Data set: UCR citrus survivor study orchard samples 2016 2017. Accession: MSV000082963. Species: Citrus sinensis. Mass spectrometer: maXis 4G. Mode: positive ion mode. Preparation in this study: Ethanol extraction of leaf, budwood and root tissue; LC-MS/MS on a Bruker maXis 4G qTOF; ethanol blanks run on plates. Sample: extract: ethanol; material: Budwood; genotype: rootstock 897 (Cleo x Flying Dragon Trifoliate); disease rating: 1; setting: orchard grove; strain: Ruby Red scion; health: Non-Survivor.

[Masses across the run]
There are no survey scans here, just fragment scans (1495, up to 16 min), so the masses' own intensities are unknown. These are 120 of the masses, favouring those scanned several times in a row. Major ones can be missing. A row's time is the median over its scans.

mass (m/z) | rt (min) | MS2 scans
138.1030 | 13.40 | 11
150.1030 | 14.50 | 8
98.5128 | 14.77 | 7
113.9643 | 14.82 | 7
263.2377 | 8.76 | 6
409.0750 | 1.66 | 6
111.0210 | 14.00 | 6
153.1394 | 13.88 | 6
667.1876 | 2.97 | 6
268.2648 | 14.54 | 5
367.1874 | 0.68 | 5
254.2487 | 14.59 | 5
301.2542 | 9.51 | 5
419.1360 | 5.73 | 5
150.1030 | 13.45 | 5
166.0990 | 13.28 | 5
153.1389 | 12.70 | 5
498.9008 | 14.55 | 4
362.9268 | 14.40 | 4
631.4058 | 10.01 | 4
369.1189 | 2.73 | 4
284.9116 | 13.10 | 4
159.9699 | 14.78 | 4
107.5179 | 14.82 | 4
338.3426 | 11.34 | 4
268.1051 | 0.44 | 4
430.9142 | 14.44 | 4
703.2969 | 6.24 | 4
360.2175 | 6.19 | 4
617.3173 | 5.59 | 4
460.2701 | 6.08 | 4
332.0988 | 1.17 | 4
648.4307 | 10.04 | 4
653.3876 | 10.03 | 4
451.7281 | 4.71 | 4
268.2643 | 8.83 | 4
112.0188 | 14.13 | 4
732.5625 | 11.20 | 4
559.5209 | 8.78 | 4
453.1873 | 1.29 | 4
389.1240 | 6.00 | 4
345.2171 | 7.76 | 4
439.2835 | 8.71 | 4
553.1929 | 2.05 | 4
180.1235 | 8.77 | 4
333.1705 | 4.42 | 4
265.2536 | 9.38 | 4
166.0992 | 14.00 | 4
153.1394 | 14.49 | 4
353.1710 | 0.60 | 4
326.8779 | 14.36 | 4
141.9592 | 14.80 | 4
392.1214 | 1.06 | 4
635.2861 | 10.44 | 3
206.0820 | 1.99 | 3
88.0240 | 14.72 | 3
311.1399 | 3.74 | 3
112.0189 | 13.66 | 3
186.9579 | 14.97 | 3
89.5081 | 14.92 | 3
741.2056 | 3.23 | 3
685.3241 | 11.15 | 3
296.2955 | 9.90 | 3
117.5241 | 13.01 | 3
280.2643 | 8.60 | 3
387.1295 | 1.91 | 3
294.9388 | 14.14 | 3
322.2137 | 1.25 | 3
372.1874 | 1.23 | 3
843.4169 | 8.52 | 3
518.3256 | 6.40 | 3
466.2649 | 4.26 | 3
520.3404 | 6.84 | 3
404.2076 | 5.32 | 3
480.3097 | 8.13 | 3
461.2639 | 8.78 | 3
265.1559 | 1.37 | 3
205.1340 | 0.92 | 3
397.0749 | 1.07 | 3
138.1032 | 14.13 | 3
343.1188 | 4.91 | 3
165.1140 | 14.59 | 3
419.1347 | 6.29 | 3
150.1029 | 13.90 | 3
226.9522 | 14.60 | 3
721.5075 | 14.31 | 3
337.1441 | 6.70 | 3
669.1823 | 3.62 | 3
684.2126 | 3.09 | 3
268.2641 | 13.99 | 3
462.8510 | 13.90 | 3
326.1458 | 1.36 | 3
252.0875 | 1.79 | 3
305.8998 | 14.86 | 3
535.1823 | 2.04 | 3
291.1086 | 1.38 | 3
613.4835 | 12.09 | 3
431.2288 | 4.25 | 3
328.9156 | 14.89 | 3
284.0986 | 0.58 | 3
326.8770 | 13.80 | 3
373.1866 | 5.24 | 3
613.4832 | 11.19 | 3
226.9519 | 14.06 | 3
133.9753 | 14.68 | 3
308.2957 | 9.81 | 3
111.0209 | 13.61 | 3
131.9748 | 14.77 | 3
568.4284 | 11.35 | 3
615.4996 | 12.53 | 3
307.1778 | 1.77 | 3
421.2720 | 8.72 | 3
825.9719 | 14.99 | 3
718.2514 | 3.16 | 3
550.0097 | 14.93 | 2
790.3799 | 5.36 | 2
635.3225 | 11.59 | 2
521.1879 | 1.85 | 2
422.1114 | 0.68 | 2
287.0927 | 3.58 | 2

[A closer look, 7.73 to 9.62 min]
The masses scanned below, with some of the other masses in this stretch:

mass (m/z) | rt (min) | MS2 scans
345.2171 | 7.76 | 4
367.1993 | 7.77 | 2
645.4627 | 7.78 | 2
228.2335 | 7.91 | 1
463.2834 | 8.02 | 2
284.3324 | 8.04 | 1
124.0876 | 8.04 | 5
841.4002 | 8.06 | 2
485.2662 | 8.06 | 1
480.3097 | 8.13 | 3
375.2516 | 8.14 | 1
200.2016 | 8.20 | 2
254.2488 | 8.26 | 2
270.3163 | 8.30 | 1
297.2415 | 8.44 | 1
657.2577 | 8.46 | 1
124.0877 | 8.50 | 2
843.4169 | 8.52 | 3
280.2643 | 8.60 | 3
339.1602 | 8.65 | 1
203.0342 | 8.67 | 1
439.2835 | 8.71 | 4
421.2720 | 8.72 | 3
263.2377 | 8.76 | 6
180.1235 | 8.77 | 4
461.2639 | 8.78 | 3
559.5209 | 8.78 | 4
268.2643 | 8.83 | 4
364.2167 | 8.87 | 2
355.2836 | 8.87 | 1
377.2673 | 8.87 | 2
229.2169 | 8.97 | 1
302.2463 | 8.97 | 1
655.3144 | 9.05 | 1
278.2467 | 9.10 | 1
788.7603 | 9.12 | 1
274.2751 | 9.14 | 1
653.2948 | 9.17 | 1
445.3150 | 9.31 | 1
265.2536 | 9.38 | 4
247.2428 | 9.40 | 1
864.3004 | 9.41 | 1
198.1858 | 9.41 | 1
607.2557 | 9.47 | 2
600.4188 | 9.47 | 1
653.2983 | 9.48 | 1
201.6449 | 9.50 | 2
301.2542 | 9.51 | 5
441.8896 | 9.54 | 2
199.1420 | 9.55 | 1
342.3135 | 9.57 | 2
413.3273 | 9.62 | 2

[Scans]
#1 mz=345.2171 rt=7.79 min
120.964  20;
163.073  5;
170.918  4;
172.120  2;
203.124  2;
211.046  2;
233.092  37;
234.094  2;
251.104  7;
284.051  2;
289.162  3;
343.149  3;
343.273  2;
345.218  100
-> Likely Bis(2-ethylhexyl) phosphate, CCCCC(CC)COP(=O)(O)OCC(CC)CCCC (C16H35O4P, [M+Na]+).
Chance of each structure for C16H35O4P [M+Na]+:
  Bis(2-ethylhexyl) phosphate, CCCCC(CC)COP(=O)(O)OCC(CC)CCCC: 0.83
  other: 0.17
Peak formulas, by exact mass:
  m/z 233.092 C8H19NaO4P+
  m/z 345.218 precursor

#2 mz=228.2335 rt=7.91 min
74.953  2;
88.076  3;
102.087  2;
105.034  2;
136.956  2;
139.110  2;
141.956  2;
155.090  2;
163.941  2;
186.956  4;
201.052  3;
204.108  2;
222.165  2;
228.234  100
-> Low-mass fragments fit 88.076 C4H10NO+.

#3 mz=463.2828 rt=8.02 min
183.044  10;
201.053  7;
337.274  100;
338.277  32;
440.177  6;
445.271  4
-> Tentatively CCCCCC=CCC=CCCCCCCCC(=O)OCC(O)COP(=O)(O)OCC or a related isomer (C23H43O7P, [M+H]+). This scan alone may not settle the call.
Peak formulas, by exact mass:
  m/z 201.053 C5H14O6P+
  m/z 337.274 C21H37O3+

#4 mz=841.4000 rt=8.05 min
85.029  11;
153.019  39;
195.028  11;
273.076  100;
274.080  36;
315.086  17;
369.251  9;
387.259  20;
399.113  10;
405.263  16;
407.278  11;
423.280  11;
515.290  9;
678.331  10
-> Ion formula probably C45H61O15+. This scan alone may not settle the call.

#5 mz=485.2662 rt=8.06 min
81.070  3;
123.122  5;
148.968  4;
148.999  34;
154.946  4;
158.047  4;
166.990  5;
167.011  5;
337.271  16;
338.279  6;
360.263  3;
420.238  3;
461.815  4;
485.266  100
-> Elutes with scan 3, and the two masses fit one molecule, C23H43O7P, as [M+H]+ there and [M+Na]+ here. Likely CCCCCC=CCC=CCCCCCCCC(=O)OCC(O)COP(=O)(O)OCC or a close isomer (C23H43O7P, [M+Na]+). Likely class: Glycerophospholipids.
Peak formulas, by exact mass:
  m/z 81.070 C6H9+
  m/z 148.999 C2H7NaO4P+
  m/z 166.990 C7H4O3P+
  m/z 485.266 precursor

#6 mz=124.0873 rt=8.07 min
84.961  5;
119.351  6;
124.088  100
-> Ion formula C6H10N3+; adduct and structure open. This scan alone may not settle the call.

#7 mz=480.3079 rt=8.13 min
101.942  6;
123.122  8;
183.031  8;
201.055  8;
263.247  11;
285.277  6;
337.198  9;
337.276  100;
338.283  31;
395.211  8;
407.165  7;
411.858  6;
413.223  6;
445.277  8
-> Appears at about the same time as scan 5, and together they fit one molecule, C23H43O7P, as [M+Na]+ there and [M+NH4]+ here. So this ion is probably C23H47NO7P+.
Peak formulas, by exact mass:
  m/z 201.055 C12H9O3+
  m/z 337.276 C21H37O3+
  m/z 338.283 C17H41NO3P+

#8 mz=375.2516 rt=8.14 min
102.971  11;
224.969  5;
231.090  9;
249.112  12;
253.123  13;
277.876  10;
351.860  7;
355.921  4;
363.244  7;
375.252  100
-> Ion formula probably C21H36NaO4+. Another ion of the same compound would help confirm this.

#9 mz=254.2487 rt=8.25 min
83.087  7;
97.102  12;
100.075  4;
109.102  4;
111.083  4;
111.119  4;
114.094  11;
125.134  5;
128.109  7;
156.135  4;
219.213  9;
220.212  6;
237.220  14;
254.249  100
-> Ion formula C16H32NO+; adduct and structure open.

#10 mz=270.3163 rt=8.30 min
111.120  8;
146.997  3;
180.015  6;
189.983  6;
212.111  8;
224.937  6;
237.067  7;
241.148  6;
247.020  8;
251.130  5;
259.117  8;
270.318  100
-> Ion formula probably C18H40N+.

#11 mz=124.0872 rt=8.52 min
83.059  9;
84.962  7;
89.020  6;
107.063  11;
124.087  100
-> Ion formula C6H10N3+; adduct and structure open.

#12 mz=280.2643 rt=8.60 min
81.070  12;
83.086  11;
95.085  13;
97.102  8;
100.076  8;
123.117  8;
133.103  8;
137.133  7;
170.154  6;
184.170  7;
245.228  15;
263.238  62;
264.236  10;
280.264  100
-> Tentatively the lipid FA 18:2 amide (C18H33NO, [M+H]+).
Peak formulas, by exact mass:
  m/z 81.070 C6H9+
  m/z 83.086 C6H11+
  m/z 95.085 C7H11+
  m/z 97.102 C7H13+
  m/z 100.076 C5H10NO+
  m/z 123.117 C9H15+
  m/z 137.133 C10H17+
  m/z 170.154 C10H20NO+
  m/z 184.170 C11H22NO+ (loss of C7H12)
  m/z 245.228 C18H29+ (loss of H2O + NH3)
  m/z 263.238 C18H31O+ (loss of NH3)
  m/z 280.264 precursor

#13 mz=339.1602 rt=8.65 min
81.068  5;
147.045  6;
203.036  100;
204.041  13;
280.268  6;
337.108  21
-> C21H23O4+; most likely C21H22O4 as [M+H]+. No structure assigned. This scan alone may not settle the call.
Chance of each structure for C21H22O4 [M+H]+:
  Bergamottin, CC(C)=CCCC(C)=CCOc1c2ccoc2cc2oc(=O)ccc12: 0.23
  C=CC(C)(CCC=C(C)C)Oc1c2ccoc2cc2oc(=O)ccc12: 0.09
  CC(C)=CCCC(C)=CCOc1cc(=O)oc2cc3occc3cc12: 0.05
  CC1=C(COc2c3ccoc3cc3oc(=O)ccc23)CC(C)(C)CC1: 0.03
  8-geranyloxypsoralen, CC(C)=CCCC(C)=CCOc1c2occc2cc2ccc(=O)oc12: 0.03
  other: 0.57
Peak formulas, by exact mass:
  m/z 147.045 C9H7O2+
  m/z 203.036 C11H7O4+

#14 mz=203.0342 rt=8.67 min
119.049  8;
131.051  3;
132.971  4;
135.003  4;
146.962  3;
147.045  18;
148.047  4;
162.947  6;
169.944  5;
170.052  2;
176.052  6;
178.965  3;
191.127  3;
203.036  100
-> C11H7O4+; most likely C11H6O4 as [M+H]+. No structure assigned.

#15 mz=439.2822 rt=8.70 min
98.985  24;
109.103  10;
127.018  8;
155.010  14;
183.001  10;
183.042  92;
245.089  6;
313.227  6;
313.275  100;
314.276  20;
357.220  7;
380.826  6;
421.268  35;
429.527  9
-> Tentatively CCCCCCCCCCCCCCCC(=O)OCC(O)COP(=O)(O)OCC or a related isomer (C21H43O7P, [M+H]+). Likely class: Glycerophospholipids.
Peak formulas, by exact mass:
  m/z 98.985 H4O4P+
  m/z 183.042 C5H12O5P+
  m/z 313.275 C19H37O3+
  m/z 357.220 C19H34O4P+

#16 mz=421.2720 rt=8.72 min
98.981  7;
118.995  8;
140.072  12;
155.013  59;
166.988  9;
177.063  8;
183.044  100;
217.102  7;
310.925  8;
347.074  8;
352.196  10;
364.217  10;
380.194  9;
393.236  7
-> Appears at about the same time as scan 15, and the two masses fit one molecule, C21H43O7P, as [M+H]+ there and [M+H-H2O]+ here. So this ion is probably C21H42O6P+.

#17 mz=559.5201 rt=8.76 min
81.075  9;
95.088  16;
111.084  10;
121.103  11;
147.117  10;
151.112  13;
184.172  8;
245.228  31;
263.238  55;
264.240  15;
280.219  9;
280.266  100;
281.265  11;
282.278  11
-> Tentatively the lipid FA 18:2 amide (C18H33NO, [2M+H]+). Another ion of the same compound would help confirm this.
Peak formulas, by exact mass:
  m/z 147.117 C11H15+
  m/z 151.112 C10H15O+
  m/z 245.228 C18H29+
  m/z 263.238 C18H31O+
  m/z 280.266 C18H34NO+

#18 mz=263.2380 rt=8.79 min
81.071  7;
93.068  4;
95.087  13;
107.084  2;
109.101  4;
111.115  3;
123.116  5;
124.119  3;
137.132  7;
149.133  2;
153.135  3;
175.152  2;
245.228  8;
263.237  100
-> Elutes with scan 17, and the two masses fit one molecule, C18H33NO, as [2M+H]+ there and [M+H-NH3]+ here. The ion is then C18H31O+.
Peak formulas, by exact mass:
  m/z 81.071 C6H9+
  m/z 95.087 C7H11+
  m/z 109.101 C8H13+
  m/z 137.132 C10H17+
  m/z 149.133 C11H17+
  m/z 245.228 C18H29+ (loss of H2O)
  m/z 263.237 precursor

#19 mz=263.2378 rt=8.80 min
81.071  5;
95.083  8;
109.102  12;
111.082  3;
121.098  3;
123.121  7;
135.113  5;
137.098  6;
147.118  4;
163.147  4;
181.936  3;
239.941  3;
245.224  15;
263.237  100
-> Appears at about the same time as scan 17, and together they fit one molecule, C18H33NO, as [2M+H]+ there and [M+H-NH3]+ here. The ion is then C18H31O+.

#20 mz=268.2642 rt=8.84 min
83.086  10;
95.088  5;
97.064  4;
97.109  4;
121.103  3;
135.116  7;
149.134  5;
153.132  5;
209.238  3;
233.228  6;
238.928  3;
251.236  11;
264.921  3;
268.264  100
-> Ion formula probably C17H34NO+.

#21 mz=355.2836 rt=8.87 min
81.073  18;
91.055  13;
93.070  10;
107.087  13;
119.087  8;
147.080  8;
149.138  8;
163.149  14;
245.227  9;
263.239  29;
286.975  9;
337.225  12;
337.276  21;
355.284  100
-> Low-mass fragments fit 163.149 C12H19+, 107.087 C8H11+, 91.055 C7H7+. Possible markers: 91.055 (benzyl or tropylium).

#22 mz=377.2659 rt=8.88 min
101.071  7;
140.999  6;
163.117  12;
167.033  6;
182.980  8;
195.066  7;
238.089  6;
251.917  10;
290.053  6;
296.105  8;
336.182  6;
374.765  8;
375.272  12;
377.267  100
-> Ion formula probably C21H38NaO4+. Another ion of the same compound would help confirm this.

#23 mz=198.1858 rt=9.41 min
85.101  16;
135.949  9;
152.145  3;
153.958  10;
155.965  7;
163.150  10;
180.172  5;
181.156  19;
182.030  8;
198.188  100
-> Ion formula probably C12H24NO+.

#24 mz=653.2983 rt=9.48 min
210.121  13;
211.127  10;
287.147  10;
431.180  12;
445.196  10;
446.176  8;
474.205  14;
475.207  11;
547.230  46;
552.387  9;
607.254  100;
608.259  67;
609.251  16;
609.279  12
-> Ion formula C37H41N4O7+; adduct and structure open. This scan alone may not settle the call.

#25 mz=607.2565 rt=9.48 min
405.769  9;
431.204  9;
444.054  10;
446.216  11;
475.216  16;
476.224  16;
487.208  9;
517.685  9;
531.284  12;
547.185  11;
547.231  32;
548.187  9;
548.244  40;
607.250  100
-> Precursor loses C5H8O4 to 475.216.

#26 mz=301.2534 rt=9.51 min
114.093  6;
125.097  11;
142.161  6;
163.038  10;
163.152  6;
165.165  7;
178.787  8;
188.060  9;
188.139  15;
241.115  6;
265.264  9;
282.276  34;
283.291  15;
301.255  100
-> Low-mass fragments fit 165.165 C12H21+, 125.097 C8H13O+.

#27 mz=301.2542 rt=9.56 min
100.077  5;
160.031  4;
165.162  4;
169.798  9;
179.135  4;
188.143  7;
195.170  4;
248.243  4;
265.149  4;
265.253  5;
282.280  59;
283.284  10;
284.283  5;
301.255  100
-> Low-mass fragments fit 100.077 C5H10NO+.

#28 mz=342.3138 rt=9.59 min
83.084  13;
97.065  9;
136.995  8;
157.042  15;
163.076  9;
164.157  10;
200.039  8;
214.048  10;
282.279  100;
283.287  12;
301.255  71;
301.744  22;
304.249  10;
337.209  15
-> Low-mass fragments fit 97.065 C6H9O+.

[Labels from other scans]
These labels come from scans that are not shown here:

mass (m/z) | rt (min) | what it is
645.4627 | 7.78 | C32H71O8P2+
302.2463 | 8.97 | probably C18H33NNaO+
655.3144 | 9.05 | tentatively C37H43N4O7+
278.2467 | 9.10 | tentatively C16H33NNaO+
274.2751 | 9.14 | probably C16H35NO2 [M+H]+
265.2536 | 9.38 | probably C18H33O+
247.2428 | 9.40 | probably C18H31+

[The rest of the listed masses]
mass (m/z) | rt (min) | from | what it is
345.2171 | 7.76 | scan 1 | likely Bis(2-ethylhexyl) phosphate, C16H35O4P [M+Na]+, usually a lab contaminant
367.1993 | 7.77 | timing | probably [M+2Na-H]+ of the molecule that gives 345.2171 (likely Bis(2-ethylhexyl) phosphate), usually a lab contaminant
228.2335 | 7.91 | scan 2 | not assigned
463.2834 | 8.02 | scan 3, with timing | probably [M+H]+ of the molecule that gives 485.2662 (likely CCCCCC=CCC=CCCCCCCCC(=O)OCC(O)COP(=O)(O)OCC or an isomer)
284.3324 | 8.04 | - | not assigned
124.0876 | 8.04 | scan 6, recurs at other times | probably C6H10N3+ (perhaps background, or a peak's tail)
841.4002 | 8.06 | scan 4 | tentatively C45H61O15+
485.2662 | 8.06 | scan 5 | likely CCCCCC=CCC=CCCCCCCCC(=O)OCC(O)COP(=O)(O)OCC or an isomer, C23H43O7P [M+Na]+
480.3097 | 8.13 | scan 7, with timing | probably [M+NH4]+ of the molecule that gives 485.2662 (likely CCCCCC=CCC=CCCCCCCCC(=O)OCC(O)COP(=O)(O)OCC or an isomer)
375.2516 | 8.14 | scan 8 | tentatively C21H36NaO4+
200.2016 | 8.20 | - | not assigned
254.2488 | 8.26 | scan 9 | probably C16H32NO+
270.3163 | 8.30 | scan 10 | tentatively C18H40N+
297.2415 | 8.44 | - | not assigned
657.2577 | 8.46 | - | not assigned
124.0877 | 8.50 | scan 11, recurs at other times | probably C6H10N3+ (perhaps background, or a peak's tail)
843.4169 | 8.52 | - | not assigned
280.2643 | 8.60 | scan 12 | tentatively FA 18:2 amide, C18H33NO [M+H]+
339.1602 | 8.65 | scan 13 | probably C21H22O4 [M+H]+
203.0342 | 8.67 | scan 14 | probably C11H6O4 [M+H]+
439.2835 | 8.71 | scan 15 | tentatively CCCCCCCCCCCCCCCC(=O)OCC(O)COP(=O)(O)OCC or an isomer, C21H43O7P [M+H]+
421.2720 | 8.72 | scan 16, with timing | probably [M+H-H2O]+ of the molecule that gives 439.2835 (tentatively CCCCCCCCCCCCCCCC(=O)OCC(O)COP(=O)(O)OCC or an isomer)
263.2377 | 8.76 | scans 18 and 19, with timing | probably [M+H-NH3]+ of the molecule that gives 559.5209 (tentatively FA 18:2 amide)
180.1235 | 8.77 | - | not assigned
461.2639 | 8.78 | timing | probably [M+Na]+ of the molecule that gives 439.2835 (tentatively CCCCCCCCCCCCCCCC(=O)OCC(O)COP(=O)(O)OCC or an isomer)
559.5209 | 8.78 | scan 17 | tentatively FA 18:2 amide, C18H33NO [2M+H]+
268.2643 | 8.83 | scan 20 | tentatively C17H34NO+
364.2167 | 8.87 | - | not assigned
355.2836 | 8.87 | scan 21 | not assigned
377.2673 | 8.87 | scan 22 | tentatively C21H38NaO4+
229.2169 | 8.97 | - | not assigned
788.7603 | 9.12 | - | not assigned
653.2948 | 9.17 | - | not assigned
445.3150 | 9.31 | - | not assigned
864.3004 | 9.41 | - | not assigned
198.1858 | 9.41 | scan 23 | tentatively C12H24NO+
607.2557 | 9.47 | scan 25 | not assigned
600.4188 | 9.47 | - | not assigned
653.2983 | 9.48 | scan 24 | probably C37H41N4O7+
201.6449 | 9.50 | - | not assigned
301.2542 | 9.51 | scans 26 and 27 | not assigned
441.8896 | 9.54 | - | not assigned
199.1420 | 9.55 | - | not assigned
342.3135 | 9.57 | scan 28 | not assigned
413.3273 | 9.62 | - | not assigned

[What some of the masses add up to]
- At 7.76 min, 2 masses probably come from one molecule, likely Bis(2-ethylhexyl) phosphate (C16H35O4P), usually a lab contaminant: 345.2171 [M+Na]+ and 367.1993 [M+2Na-H]+.
- At 8.06 min, 3 masses probably come from one molecule, likely CCCCCC=CCC=CCCCCCCCC(=O)OCC(O)COP(=O)(O)OCC or an isomer (C23H43O7P): 485.2662 [M+Na]+, 463.2834 [M+H]+ and 480.3097 [M+NH4]+.
- At 8.71 min, 3 masses probably come from one molecule, tentatively CCCCCCCCCCCCCCCC(=O)OCC(O)COP(=O)(O)OCC or an isomer (C21H43O7P): 439.2835 [M+H]+, 461.2639 [M+Na]+ and 421.2720 [M+H-H2O]+.
- At 8.78 min, 2 masses probably come from one molecule, tentatively FA 18:2 amide (C18H33NO): 559.5209 [2M+H]+ and 263.2377 [M+H-NH3]+.